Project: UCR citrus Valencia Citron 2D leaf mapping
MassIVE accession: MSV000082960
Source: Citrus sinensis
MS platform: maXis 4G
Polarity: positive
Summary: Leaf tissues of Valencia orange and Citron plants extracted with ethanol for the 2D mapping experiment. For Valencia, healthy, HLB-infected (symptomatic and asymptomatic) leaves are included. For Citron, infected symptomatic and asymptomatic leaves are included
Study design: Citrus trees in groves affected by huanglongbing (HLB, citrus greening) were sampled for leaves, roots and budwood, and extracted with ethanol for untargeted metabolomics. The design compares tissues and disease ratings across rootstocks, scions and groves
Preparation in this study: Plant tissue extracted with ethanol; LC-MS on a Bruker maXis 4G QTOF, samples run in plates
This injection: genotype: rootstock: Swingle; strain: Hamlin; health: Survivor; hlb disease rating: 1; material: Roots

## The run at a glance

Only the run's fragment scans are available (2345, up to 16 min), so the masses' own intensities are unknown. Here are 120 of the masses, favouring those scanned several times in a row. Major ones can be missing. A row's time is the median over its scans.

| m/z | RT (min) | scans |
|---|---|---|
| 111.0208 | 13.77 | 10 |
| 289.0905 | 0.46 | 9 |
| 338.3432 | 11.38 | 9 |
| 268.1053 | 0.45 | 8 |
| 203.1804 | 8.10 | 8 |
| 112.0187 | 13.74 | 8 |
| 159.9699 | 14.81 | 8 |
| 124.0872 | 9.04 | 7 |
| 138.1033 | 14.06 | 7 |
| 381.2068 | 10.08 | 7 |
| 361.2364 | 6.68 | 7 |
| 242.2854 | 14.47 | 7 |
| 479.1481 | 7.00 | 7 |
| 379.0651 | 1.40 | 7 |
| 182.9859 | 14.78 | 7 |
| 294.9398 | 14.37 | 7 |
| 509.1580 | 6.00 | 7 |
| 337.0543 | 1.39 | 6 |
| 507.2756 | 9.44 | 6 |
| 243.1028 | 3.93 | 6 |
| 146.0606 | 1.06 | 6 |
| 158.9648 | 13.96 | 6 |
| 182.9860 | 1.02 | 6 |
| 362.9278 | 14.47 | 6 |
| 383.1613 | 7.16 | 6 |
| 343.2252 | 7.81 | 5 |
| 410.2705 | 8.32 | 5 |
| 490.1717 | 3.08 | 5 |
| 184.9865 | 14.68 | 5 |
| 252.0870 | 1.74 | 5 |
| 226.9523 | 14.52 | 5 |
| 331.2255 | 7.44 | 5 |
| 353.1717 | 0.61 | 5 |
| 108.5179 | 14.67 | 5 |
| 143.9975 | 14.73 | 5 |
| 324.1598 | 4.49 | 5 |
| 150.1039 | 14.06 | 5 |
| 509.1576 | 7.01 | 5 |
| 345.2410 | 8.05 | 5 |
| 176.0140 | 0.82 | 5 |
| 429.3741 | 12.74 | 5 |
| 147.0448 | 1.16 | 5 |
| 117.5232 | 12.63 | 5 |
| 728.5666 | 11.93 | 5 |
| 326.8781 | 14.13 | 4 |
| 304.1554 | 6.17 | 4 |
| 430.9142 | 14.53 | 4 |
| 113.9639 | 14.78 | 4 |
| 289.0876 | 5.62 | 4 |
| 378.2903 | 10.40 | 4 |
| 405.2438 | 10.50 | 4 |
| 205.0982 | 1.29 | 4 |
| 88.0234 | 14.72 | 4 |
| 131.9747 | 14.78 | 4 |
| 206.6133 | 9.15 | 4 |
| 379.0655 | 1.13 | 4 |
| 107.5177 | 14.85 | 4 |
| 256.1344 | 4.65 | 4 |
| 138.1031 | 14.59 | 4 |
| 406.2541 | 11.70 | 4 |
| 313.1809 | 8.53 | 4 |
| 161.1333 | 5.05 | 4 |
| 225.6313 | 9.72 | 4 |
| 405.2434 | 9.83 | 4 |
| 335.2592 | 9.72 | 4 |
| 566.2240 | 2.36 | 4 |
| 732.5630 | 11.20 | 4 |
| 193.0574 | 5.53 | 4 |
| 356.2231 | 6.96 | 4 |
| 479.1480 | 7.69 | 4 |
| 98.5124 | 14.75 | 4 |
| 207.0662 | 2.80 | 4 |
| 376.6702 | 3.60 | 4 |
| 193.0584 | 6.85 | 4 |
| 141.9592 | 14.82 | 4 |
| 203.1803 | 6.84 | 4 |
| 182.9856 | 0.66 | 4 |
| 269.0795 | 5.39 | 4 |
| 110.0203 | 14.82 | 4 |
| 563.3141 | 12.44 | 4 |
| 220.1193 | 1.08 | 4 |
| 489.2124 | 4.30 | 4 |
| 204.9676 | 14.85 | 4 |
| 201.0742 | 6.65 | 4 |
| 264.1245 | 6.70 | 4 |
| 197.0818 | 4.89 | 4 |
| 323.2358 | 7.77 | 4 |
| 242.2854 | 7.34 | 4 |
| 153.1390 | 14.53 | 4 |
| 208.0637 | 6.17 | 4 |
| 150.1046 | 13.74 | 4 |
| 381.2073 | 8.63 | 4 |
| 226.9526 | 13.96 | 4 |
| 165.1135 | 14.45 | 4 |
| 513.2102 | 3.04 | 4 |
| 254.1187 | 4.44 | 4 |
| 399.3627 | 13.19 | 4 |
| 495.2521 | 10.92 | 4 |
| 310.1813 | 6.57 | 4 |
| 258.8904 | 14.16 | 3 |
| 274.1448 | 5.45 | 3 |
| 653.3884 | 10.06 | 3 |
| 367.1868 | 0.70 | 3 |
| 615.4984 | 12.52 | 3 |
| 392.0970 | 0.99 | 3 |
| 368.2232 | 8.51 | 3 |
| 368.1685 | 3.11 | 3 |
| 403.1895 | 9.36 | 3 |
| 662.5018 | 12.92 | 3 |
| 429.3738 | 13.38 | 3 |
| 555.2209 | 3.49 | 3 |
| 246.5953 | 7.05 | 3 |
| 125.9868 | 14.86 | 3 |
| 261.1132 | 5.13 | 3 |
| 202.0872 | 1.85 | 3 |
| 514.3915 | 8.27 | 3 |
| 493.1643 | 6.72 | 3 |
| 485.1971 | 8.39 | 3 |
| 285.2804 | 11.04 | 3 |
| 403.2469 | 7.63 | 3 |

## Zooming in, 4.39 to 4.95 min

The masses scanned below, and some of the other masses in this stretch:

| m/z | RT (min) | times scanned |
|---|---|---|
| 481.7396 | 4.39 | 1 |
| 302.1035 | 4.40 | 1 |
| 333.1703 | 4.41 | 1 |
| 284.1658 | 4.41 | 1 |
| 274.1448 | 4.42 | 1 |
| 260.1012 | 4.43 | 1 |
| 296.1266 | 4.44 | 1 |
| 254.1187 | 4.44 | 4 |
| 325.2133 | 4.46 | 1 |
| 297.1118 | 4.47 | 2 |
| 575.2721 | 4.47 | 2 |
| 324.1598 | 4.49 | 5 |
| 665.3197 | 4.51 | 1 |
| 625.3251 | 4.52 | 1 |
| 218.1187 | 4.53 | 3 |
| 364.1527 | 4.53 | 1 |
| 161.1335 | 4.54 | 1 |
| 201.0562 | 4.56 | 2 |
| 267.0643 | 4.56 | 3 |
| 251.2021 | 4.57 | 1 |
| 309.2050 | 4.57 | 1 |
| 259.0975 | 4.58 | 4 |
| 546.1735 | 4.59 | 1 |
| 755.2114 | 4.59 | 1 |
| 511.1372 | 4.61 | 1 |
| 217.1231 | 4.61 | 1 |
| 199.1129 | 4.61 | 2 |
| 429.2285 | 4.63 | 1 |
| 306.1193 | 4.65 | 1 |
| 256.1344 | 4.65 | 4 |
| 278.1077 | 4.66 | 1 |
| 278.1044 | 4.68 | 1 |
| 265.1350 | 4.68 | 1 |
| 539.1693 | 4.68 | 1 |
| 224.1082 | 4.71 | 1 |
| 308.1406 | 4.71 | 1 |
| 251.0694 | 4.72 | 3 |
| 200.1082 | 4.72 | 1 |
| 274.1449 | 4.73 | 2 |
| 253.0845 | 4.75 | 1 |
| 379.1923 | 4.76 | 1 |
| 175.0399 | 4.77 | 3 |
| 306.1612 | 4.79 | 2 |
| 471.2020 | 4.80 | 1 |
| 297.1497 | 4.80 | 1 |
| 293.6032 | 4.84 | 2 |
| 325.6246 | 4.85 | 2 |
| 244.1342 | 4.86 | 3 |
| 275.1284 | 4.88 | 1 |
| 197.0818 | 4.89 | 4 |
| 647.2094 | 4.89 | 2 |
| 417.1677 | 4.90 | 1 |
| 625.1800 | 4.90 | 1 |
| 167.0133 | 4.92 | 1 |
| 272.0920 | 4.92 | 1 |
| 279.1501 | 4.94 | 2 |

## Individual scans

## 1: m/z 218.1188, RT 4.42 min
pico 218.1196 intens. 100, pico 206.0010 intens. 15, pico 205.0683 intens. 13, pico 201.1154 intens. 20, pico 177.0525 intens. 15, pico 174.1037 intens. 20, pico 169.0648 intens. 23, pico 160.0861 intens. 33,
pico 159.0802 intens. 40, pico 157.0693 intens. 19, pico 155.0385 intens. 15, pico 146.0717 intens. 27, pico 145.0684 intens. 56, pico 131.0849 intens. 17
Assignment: Composition C13H16NO2+; not identified further. A better scan would help confirm this.

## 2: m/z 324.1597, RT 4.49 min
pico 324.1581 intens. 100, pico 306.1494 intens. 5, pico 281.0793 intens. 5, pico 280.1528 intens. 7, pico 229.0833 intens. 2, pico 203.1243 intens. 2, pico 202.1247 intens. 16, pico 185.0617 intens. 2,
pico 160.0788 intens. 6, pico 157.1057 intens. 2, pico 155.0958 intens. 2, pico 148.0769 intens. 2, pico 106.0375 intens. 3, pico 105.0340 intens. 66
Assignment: Ion formula probably C20H22NO3+.
Assigned peaks: 105.0340 = C7H5O+; 202.1247 = C13H16NO+ (loss of C7H6O2); 306.1494 = C20H20NO2+ (loss of H2O); 324.1581 = C20H22NO3+ (precursor)

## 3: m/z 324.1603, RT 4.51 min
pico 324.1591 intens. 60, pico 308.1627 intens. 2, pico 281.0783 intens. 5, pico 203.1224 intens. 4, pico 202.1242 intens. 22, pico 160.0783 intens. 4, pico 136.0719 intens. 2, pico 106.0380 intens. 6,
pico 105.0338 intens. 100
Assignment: Likely formula C20H21NO3 ([M+H]+, ion C20H22NO3+). A better scan would help confirm this.
Assigned peaks: 105.0338 = C7H5O+; 202.1242 = C13H16NO+ (loss of C7H6O2); 324.1591 = C20H22NO3+ (precursor)

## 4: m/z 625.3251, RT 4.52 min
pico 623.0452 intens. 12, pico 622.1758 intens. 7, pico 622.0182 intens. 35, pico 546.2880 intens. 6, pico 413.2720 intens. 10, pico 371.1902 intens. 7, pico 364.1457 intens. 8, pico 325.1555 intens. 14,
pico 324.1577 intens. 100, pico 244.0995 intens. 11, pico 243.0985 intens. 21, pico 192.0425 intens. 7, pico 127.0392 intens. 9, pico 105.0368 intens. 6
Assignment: Likely formula C18H23NO3 ([2M+Na]+, ion C36H46N2NaO6+). Class: Indoles and derivatives. Another ion of the same compound would help confirm this.
Assigned peaks: 127.0392 = C6H7O3+; 192.0425 = C11H7NNaO+; 244.0995 = C14H14NO3+; 413.2720 = C26H37O4+

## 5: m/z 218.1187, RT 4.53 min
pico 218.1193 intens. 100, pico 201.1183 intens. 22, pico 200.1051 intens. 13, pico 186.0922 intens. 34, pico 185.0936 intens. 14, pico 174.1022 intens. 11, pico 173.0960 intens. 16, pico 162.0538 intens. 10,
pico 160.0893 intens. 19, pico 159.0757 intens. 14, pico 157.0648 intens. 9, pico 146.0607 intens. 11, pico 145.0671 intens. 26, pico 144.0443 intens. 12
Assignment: Composition C13H16NO2+; not identified further. A better scan would help confirm this.

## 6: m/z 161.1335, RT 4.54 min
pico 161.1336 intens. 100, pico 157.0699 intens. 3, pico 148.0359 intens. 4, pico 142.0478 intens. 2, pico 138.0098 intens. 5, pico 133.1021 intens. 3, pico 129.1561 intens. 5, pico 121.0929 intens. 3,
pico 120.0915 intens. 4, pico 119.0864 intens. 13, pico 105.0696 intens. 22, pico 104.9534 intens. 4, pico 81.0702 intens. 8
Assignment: Composition C12H17+; not identified further. A better scan would help confirm this.
Assigned peaks: 81.0702 = C6H9+ (loss of C6H8); 105.0696 = C8H9+ (loss of C4H8); 119.0864 = C9H11+ (loss of C3H6); 133.1021 = C10H13+ (loss of C2H4); 161.1336 = C12H17+ (precursor)

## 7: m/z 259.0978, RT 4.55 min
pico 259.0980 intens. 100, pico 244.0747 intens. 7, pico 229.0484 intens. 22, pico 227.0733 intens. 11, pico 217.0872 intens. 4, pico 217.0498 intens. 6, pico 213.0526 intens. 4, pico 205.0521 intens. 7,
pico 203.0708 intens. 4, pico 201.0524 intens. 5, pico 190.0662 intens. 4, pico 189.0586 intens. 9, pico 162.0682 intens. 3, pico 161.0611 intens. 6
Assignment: Tentatively Xanthoxyletin, COc1c2c(cc3oc(=O)ccc13)OC(C)(C)C=C2 or a related isomer (C15H14O4, [M+H]+).
Ranked candidates for C15H14O4 [M+H]+: Xanthoxyletin, COc1c2c(cc3oc(=O)ccc13)OC(C)(C)C=C2 0.25; 4-methoxy-8,8-dimethylpyrano[2,3-f]chromen-2-one, COc1cc(=O)oc2c3c(ccc12)OC(C)(C)C=C3 0.13; 5-Methoxyseselin, COc1cc2c(c3oc(=O)ccc13)C=CC(C)(C)O2 0.06; Alloxanthoxyletin, COc1cc2oc(=O)ccc2c2c1C=CC(C)(C)O2 0.05; 5-methoxy-2,2-dimethylpyrano[3,2-h]chromen-9-one, COc1cc2ccc(=O)oc2c2c1C=CC(C)(C)O2 0.05; something else 0.46
Assigned peaks: 161.0611 = C10H9O2+ (loss of C5H6O2); 203.0708 = C12H11O3+ (loss of C3H4O); 205.0521 = C11H9O4+ (loss of C4H6); 217.0498 = C12H9O4+ (loss of C3H6); 217.0872 = C13H13O3+ (loss of C2H2O); 227.0733 = C14H11O3+ (loss of CH4O); 229.0484 = C13H9O4+ (loss of C2H6); 259.0980 = C15H15O4+ (precursor)

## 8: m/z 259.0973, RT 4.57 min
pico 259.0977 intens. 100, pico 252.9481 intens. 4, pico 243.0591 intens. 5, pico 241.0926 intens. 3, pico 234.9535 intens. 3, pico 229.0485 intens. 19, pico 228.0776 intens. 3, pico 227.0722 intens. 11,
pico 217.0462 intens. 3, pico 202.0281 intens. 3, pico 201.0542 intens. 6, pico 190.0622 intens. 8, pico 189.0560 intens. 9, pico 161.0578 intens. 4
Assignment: Composition C15H15O4+; not identified further.
Ranked candidates for C15H14O4 [M+H]+: 5-Methoxyseselin, COc1cc2c(c3oc(=O)ccc13)C=CC(C)(C)O2 0.07; 4-methoxy-8,8-dimethylpyrano[2,3-f]chromen-2-one, COc1cc(=O)oc2c3c(ccc12)OC(C)(C)C=C3 0.06; 3-methoxy-8,8-dimethylpyrano[2,3-f]chromen-2-one, COc1cc2ccc3c(c2oc1=O)C=CC(C)(C)O3 0.05; something else 0.82
Assigned peaks: 189.0560 = C11H9O3+ (loss of C4H6O); 201.0542 = C12H9O3+ (loss of C3H6O); 227.0722 = C14H11O3+ (loss of CH4O); 229.0485 = C13H9O4+ (loss of C2H6); 259.0977 = C15H15O4+ (precursor)

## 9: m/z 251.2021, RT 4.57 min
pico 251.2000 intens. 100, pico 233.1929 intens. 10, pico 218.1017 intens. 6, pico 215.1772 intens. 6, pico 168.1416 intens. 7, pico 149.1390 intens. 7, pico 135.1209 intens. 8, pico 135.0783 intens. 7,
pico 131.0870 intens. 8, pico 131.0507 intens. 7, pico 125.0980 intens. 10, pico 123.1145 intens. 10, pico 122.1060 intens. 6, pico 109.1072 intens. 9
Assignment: Ion formula probably C16H27O2+. A better scan would help confirm this.

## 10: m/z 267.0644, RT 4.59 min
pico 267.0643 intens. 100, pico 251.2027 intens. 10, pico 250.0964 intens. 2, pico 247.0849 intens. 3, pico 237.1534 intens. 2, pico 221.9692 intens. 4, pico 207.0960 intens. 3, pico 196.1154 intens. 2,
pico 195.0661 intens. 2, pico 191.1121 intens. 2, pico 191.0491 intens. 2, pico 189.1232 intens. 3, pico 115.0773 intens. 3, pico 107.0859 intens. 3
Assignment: Ion formula probably C14H12NaO4+. Another ion of the same compound would help confirm this.

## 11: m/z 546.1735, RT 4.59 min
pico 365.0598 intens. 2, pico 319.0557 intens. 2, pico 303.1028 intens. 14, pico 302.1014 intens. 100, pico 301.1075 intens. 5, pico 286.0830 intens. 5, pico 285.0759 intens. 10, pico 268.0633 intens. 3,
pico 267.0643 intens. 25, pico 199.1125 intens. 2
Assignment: Formula candidates: C23H33NO12P+, score 0.10.

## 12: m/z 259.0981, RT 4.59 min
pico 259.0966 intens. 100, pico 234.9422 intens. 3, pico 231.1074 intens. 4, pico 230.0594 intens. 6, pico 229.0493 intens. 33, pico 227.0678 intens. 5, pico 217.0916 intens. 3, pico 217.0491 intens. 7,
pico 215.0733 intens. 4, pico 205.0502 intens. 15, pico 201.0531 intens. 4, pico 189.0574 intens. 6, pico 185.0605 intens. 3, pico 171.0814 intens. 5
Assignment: Likely formula C15H14O4 ([M+H]+, ion C15H15O4+).
Assigned peaks: 171.0814 = C12H11O+ (loss of C3H4O3); 185.0605 = C12H9O2+ (loss of C3H6O2); 205.0502 = C11H9O4+ (loss of C4H6); 217.0491 = C12H9O4+ (loss of C3H6); 229.0493 = C13H9O4+ (loss of C2H6); 259.0966 = C15H15O4+ (precursor)

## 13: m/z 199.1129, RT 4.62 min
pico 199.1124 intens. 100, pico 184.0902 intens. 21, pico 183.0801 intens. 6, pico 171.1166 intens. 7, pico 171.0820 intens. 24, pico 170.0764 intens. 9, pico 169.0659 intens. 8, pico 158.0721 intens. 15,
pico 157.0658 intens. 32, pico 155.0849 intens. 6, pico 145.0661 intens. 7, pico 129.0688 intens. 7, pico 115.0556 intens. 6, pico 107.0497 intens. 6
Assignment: Composition C14H15O+; not identified further.
Assigned peaks: 107.0497 = C7H7O+ (loss of C7H8); 115.0556 = C9H7+ (loss of C5H8O); 145.0661 = C10H9O+ (loss of C4H6); 155.0849 = C12H11+ (loss of C2H4O); 157.0658 = C11H9O+ (loss of C3H6); 169.0659 = C12H9O+ (loss of C2H6); 171.0820 = C12H11O+ (loss of C2H4); 171.1166 = C13H15+ (loss of CO); 183.0801 = C13H11O+ (loss of CH4); 199.1124 = C14H15O+ (precursor)

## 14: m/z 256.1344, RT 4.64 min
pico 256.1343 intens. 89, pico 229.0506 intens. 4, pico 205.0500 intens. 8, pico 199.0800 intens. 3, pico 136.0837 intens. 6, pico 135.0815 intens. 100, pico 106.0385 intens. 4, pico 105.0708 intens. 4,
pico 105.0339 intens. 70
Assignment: Composition C16H18NO2+; not identified further. Class: Benzene and substituted derivatives.
Assigned peaks: 105.0339 = C7H5O+ (loss of C9H13NO); 135.0815 = C9H11O+ (loss of C7H7NO); 256.1343 = C16H18NO2+ (precursor)

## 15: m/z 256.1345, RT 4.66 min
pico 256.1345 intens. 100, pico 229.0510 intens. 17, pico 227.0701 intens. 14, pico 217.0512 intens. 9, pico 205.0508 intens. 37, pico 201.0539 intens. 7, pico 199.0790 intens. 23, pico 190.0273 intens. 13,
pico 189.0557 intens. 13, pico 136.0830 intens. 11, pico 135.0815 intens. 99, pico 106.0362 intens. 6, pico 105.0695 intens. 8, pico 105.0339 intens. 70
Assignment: Composition C16H18NO2+; not identified further. A better scan would help confirm this.
Assigned peaks: 105.0339 = C7H5O+ (loss of C9H13NO); 105.0695 = C8H9+ (loss of C8H9NO2); 135.0815 = C9H11O+ (loss of C7H7NO); 256.1345 = C16H18NO2+ (precursor)

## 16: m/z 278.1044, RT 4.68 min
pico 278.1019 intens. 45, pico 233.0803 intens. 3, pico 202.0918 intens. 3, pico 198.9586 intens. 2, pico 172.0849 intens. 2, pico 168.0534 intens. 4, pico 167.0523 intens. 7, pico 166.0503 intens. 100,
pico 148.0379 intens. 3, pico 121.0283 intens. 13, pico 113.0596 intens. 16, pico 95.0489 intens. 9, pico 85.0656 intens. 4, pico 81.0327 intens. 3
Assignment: Formula candidates: C11H20NO5S+, score 0.15.

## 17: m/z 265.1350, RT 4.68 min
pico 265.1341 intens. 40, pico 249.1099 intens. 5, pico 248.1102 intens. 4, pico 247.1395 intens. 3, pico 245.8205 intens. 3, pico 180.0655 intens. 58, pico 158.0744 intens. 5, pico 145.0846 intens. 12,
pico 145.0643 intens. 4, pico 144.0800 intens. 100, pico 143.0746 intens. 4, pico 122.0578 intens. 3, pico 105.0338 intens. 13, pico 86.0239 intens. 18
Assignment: Tentatively N-[2-(1H-indol-3-yl)ethyl]benzamide, O=C(NCCc1c[nH]c2ccccc12)c1ccccc1 (C17H16N2O, [M+H]+). Class: Indoles and derivatives.
Ranked candidates for C17H16N2O [M+H]+: N-[2-(1H-indol-3-yl)ethyl]benzamide, O=C(NCCc1c[nH]c2ccccc12)c1ccccc1 0.66; 2-[2-(1H-indol-3-yl)ethyliminomethyl]phenol, Oc1ccccc1C=NCCc1c[nH]c2ccccc12 0.05; something else 0.29
Assigned peaks: 105.0338 = C7H5O+ (loss of C10H12N2); 144.0800 = C10H10N+ (loss of C7H7NO); 248.1102 = C17H14NO+ (loss of NH3); 265.1341 = C17H17N2O+ (precursor)

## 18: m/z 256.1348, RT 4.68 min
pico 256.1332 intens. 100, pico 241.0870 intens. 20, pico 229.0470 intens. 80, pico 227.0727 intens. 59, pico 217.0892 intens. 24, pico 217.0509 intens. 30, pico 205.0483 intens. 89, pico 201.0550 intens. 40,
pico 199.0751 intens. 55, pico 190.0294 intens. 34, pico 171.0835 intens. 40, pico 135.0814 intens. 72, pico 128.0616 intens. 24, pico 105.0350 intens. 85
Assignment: Composition C16H18NO2+; not identified further. A better scan would help confirm this. Much of the strong signal is not assigned to this ion.

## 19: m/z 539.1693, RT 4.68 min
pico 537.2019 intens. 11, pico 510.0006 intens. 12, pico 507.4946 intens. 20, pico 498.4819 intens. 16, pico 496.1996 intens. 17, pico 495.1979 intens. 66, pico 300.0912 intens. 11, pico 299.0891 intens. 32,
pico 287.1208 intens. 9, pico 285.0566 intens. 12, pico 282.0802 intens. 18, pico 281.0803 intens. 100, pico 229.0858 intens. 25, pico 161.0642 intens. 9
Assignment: Ion formula probably C30H28NaO8+.
Assigned peaks: 299.0891 = C15H16NaO5+

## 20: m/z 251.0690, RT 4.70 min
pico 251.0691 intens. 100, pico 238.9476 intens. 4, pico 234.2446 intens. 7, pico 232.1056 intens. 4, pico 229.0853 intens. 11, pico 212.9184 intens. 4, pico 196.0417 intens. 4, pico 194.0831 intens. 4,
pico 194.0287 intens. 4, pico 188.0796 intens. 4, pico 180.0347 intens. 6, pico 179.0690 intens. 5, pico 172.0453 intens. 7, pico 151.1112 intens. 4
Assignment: Ion formula probably C14H12NaO3+. Another ion of the same compound would help confirm this.

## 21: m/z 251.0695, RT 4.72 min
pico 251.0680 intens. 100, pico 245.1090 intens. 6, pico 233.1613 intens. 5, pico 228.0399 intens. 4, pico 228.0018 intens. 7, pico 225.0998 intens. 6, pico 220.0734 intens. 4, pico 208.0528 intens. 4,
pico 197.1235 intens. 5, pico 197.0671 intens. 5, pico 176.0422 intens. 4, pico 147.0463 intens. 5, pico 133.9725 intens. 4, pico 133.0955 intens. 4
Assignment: Composition C14H12NaO3+; not identified further. Another ion of the same compound would help confirm this.

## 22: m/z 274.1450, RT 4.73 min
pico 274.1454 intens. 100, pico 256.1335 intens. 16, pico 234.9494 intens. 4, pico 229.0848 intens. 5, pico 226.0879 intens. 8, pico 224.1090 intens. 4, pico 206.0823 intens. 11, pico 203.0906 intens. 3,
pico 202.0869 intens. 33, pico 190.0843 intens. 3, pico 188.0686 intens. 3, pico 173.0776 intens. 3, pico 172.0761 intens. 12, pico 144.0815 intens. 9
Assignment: Likely formula C16H19NO3 ([M+H]+, ion C16H20NO3+).
Assigned peaks: 144.0815 = C10H10N+ (loss of C6H10O3); 172.0761 = C11H10NO+ (loss of C5H10O2); 202.0869 = C12H12NO2+ (loss of C4H8O); 206.0823 = C11H12NO3+ (loss of C5H8); 224.1090 = C15H14NO+; 226.0879 = C14H12NO2+; 229.0848 = C14H13O3+ (loss of C2H7N); 256.1335 = C16H18NO2+ (loss of H2O); 274.1454 = C16H20NO3+ (precursor)

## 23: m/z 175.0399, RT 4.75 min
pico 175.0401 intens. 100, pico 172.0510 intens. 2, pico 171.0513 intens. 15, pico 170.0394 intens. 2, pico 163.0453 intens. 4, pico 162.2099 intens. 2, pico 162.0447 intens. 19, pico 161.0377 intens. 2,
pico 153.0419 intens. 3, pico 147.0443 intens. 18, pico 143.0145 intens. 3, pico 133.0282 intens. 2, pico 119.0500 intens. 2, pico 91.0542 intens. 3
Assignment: Ion formula probably C10H7O3+.

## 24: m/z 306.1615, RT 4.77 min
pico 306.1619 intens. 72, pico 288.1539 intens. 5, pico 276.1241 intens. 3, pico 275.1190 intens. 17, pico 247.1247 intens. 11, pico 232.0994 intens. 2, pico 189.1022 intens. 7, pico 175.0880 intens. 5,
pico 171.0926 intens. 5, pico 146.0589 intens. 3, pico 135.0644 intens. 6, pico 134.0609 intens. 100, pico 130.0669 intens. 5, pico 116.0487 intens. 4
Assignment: Likely formula C19H19N3O ([M+H]+, ion C19H20N3O+).
Assigned peaks: 116.0487 = C8H6N+ (loss of C11H14N2O); 130.0669 = C9H8N+ (loss of C10H12N2O); 134.0609 = C8H8NO+ (loss of C11H12N2); 171.0926 = C11H11N2+ (loss of C8H9NO); 175.0880 = C10H11N2O+ (loss of C9H9N); 189.1022 = C11H13N2O+ (loss of C8H7N); 247.1247 = C17H15N2+ (loss of C2H5NO); 275.1190 = C18H15N2O+ (loss of CH5N); 306.1619 = C19H20N3O+ (precursor)

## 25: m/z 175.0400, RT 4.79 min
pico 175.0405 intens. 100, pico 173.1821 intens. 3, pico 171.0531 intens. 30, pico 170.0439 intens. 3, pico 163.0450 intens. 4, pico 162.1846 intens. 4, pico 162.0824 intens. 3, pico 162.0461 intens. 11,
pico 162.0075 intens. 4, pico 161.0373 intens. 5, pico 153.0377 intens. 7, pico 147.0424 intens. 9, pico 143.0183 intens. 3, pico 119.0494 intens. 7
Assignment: Ion formula probably C10H7O3+. A better scan would help confirm this.

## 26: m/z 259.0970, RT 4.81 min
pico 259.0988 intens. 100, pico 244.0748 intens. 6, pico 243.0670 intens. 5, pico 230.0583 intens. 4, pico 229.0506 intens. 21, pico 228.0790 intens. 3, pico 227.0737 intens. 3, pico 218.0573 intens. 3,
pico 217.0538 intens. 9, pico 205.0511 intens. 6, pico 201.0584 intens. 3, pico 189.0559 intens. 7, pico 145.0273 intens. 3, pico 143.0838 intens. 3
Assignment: Composition C15H15O4+; not identified further.
Assigned peaks: 189.0559 = C11H9O3+ (loss of C4H6O); 205.0511 = C11H9O4+ (loss of C4H6); 229.0506 = C13H9O4+ (loss of C2H6); 243.0670 = C14H11O4+ (loss of CH4); 259.0988 = C15H15O4+ (precursor)

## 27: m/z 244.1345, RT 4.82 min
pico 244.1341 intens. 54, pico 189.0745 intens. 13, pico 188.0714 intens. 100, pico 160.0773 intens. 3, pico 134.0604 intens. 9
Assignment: Likely formula C15H17NO2 ([M+H]+, ion C15H18NO2+). Class: Quinolines and derivatives.
Ranked candidates for C15H17NO2 [M+H]+: Cn1c(=O)c2c(c3ccccc31)OC(C)(C)CC2 0.20; something else 0.80
Assigned peaks: 134.0604 = C8H8NO+ (loss of C7H10O); 188.0714 = C11H10NO2+ (loss of C4H8); 244.1341 = C15H18NO2+ (precursor)

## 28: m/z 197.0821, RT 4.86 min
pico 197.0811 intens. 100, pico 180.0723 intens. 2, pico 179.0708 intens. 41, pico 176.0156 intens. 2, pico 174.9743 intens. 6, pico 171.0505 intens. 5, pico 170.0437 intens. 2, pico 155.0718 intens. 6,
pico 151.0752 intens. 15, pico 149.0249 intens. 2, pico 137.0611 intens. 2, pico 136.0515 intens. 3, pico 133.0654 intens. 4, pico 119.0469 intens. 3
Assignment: Tentatively Xanthoxylin, COc1cc(O)c(C(C)=O)c(OC)c1 (C10H12O4, [M+H]+). Class: Organooxygen compounds.
Ranked candidates for C10H12O4 [M+H]+: Xanthoxylin, COc1cc(O)c(C(C)=O)c(OC)c1 0.62; Ebracteolata cpd B, COc1cc(O)c(C)c(O)c1C(C)=O 0.05; COc1cc(O)c(C(C)=O)c(O)c1C 0.05; 2',6'-Dimethoxy-4'-hydroxyacetophenone, COc1cc(O)cc(OC)c1C(C)=O 0.03; something else 0.25
Assigned peaks: 133.0654 = C9H9O+ (loss of CH2O2 + H2O); 137.0611 = C8H9O2+ (loss of C2H4O2); 149.0249 = C8H5O3+; 151.0752 = C9H11O2+ (loss of CH2O2); 155.0718 = C8H11O3+ (loss of C2H2O); 179.0708 = C10H11O3+ (loss of H2O); 197.0811 = C10H13O4+ (precursor)

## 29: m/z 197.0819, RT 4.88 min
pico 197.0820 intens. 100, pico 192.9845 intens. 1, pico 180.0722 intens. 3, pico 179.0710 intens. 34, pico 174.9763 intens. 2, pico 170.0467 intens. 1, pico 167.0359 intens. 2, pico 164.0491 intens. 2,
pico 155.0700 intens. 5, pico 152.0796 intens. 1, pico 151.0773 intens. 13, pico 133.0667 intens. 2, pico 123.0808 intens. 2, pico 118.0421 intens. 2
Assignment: Formula C10H12O4, ion [M+H]+. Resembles Xanthoxylin (COc1cc(O)c(C(C)=O)c(OC)c1) but not peak for peak; possibly an isomer. Belongs to Organooxygen compounds.
Assigned peaks: 123.0808 = C8H11O+ (loss of C2H2O3); 133.0667 = C9H9O+ (loss of CH2O2 + H2O); 151.0773 = C9H11O2+ (loss of CH2O2); 155.0700 = C8H11O3+ (loss of C2H2O); 179.0710 = C10H11O3+ (loss of H2O); 197.0820 = C10H13O4+ (precursor)

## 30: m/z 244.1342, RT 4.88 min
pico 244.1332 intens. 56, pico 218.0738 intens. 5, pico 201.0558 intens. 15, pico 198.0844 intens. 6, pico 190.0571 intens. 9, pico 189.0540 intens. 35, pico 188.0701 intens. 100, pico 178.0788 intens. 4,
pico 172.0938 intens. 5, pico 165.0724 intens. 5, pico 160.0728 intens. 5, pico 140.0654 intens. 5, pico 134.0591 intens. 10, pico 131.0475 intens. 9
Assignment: Likely formula C15H17NO2 ([M+H]+, ion C15H18NO2+). Class: Quinolines and derivatives.
Assigned peaks: 134.0591 = C8H8NO+ (loss of C7H10O); 188.0701 = C11H10NO2+ (loss of C4H8); 244.1332 = C15H18NO2+ (precursor)

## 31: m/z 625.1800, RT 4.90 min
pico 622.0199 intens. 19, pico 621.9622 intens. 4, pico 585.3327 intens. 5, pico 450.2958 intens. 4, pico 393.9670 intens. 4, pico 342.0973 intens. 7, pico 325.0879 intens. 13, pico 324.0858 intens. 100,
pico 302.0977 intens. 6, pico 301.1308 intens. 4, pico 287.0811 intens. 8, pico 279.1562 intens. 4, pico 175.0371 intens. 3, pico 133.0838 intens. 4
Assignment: Composition C32H30N2NaO10+; not identified further. A better scan would help confirm this.

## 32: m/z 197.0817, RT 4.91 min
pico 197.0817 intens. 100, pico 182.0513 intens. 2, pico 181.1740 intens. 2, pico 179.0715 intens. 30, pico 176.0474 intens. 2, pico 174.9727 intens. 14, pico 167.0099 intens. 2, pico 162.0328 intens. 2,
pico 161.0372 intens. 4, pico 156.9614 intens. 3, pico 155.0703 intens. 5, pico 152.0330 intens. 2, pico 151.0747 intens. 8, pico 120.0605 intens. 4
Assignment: Likely formula C10H12O4 ([M+H]+, ion C10H13O4+).
Ranked candidates for C10H12O4 [M+H]+: Xanthoxylin, COc1cc(O)c(C(C)=O)c(OC)c1 0.34; 4,6-dimethoxy-2,3-dihydro-1-benzofuran-3-ol, COc1cc(OC)c2c(c1)OCC2O 0.04; COc1cc(O)c(C(C)=O)c(O)c1C 0.03; something else 0.59
Assigned peaks: 151.0747 = C9H11O2+ (loss of CH2O2); 155.0703 = C8H11O3+ (loss of C2H2O); 179.0715 = C10H11O3+ (loss of H2O); 197.0817 = C10H13O4+ (precursor)

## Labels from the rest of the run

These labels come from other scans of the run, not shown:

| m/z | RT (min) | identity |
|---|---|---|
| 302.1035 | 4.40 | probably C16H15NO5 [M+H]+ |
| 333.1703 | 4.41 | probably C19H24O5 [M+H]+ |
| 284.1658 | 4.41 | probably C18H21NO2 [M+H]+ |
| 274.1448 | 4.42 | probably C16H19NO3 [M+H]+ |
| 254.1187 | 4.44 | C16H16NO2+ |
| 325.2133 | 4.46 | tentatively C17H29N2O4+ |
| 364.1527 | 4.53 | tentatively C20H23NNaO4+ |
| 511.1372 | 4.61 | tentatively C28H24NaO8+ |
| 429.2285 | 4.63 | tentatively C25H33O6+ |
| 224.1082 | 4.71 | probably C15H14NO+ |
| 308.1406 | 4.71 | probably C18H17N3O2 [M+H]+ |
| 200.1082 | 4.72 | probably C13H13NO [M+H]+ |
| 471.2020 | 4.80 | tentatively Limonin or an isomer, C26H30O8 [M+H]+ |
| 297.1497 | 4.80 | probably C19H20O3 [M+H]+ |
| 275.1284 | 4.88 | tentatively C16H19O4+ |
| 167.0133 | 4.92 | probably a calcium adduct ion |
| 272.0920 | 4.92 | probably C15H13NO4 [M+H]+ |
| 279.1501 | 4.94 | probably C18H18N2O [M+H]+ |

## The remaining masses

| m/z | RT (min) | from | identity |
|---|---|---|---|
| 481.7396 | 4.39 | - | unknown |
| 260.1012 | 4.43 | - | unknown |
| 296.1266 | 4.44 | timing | probably [M+Na]+ of the molecule that gives 274.1448 (C16H19NO3) |
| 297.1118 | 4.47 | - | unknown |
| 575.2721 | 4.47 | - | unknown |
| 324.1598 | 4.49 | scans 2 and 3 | probably C20H21NO3 [M+H]+ |
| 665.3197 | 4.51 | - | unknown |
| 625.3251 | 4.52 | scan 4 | probably C18H23NO3 [2M+Na]+ |
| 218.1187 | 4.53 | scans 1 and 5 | probably C13H16NO2+ |
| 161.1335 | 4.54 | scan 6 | probably C12H17+ |
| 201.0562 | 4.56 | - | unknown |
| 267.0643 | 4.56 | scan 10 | tentatively C14H12NaO4+ |
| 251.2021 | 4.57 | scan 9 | tentatively C16H27O2+ |
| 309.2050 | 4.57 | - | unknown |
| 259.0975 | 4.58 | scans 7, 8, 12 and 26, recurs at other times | tentatively Xanthoxyletin or an isomer, C15H14O4 [M+H]+ (perhaps background, or a peak's tail) |
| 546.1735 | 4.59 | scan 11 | unknown |
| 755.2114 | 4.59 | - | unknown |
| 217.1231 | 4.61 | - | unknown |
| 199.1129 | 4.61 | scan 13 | C14H15O+ |
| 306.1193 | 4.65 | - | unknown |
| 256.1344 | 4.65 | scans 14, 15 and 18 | C16H18NO2+ |
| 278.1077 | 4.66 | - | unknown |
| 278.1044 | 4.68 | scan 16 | unknown |
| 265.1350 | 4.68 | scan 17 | tentatively N-[2-(1H-indol-3-yl)ethyl]benzamide, C17H16N2O [M+H]+ |
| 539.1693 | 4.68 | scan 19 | tentatively C30H28NaO8+ |
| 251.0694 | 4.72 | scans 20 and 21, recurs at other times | tentatively C14H12NaO3+ (perhaps background, or a peak's tail) |
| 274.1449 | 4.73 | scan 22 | probably C16H19NO3 [M+H]+ |
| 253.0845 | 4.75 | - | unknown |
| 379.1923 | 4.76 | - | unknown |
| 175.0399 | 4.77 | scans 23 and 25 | tentatively C10H7O3+ |
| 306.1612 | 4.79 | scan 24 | probably C19H19N3O [M+H]+ |
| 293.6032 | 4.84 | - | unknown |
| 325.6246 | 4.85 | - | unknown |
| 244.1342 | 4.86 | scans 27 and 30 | probably C15H17NO2 [M+H]+ |
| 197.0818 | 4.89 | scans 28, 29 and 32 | tentatively Xanthoxylin, C10H12O4 [M+H]+ |
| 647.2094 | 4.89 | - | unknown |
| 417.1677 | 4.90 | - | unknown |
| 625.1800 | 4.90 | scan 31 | probably C32H30N2NaO10+ |

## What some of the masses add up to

- At 4.42 min, 2 masses probably come from one molecule, C16H19NO3: 274.1448 [M+H]+ and 296.1266 [M+Na]+.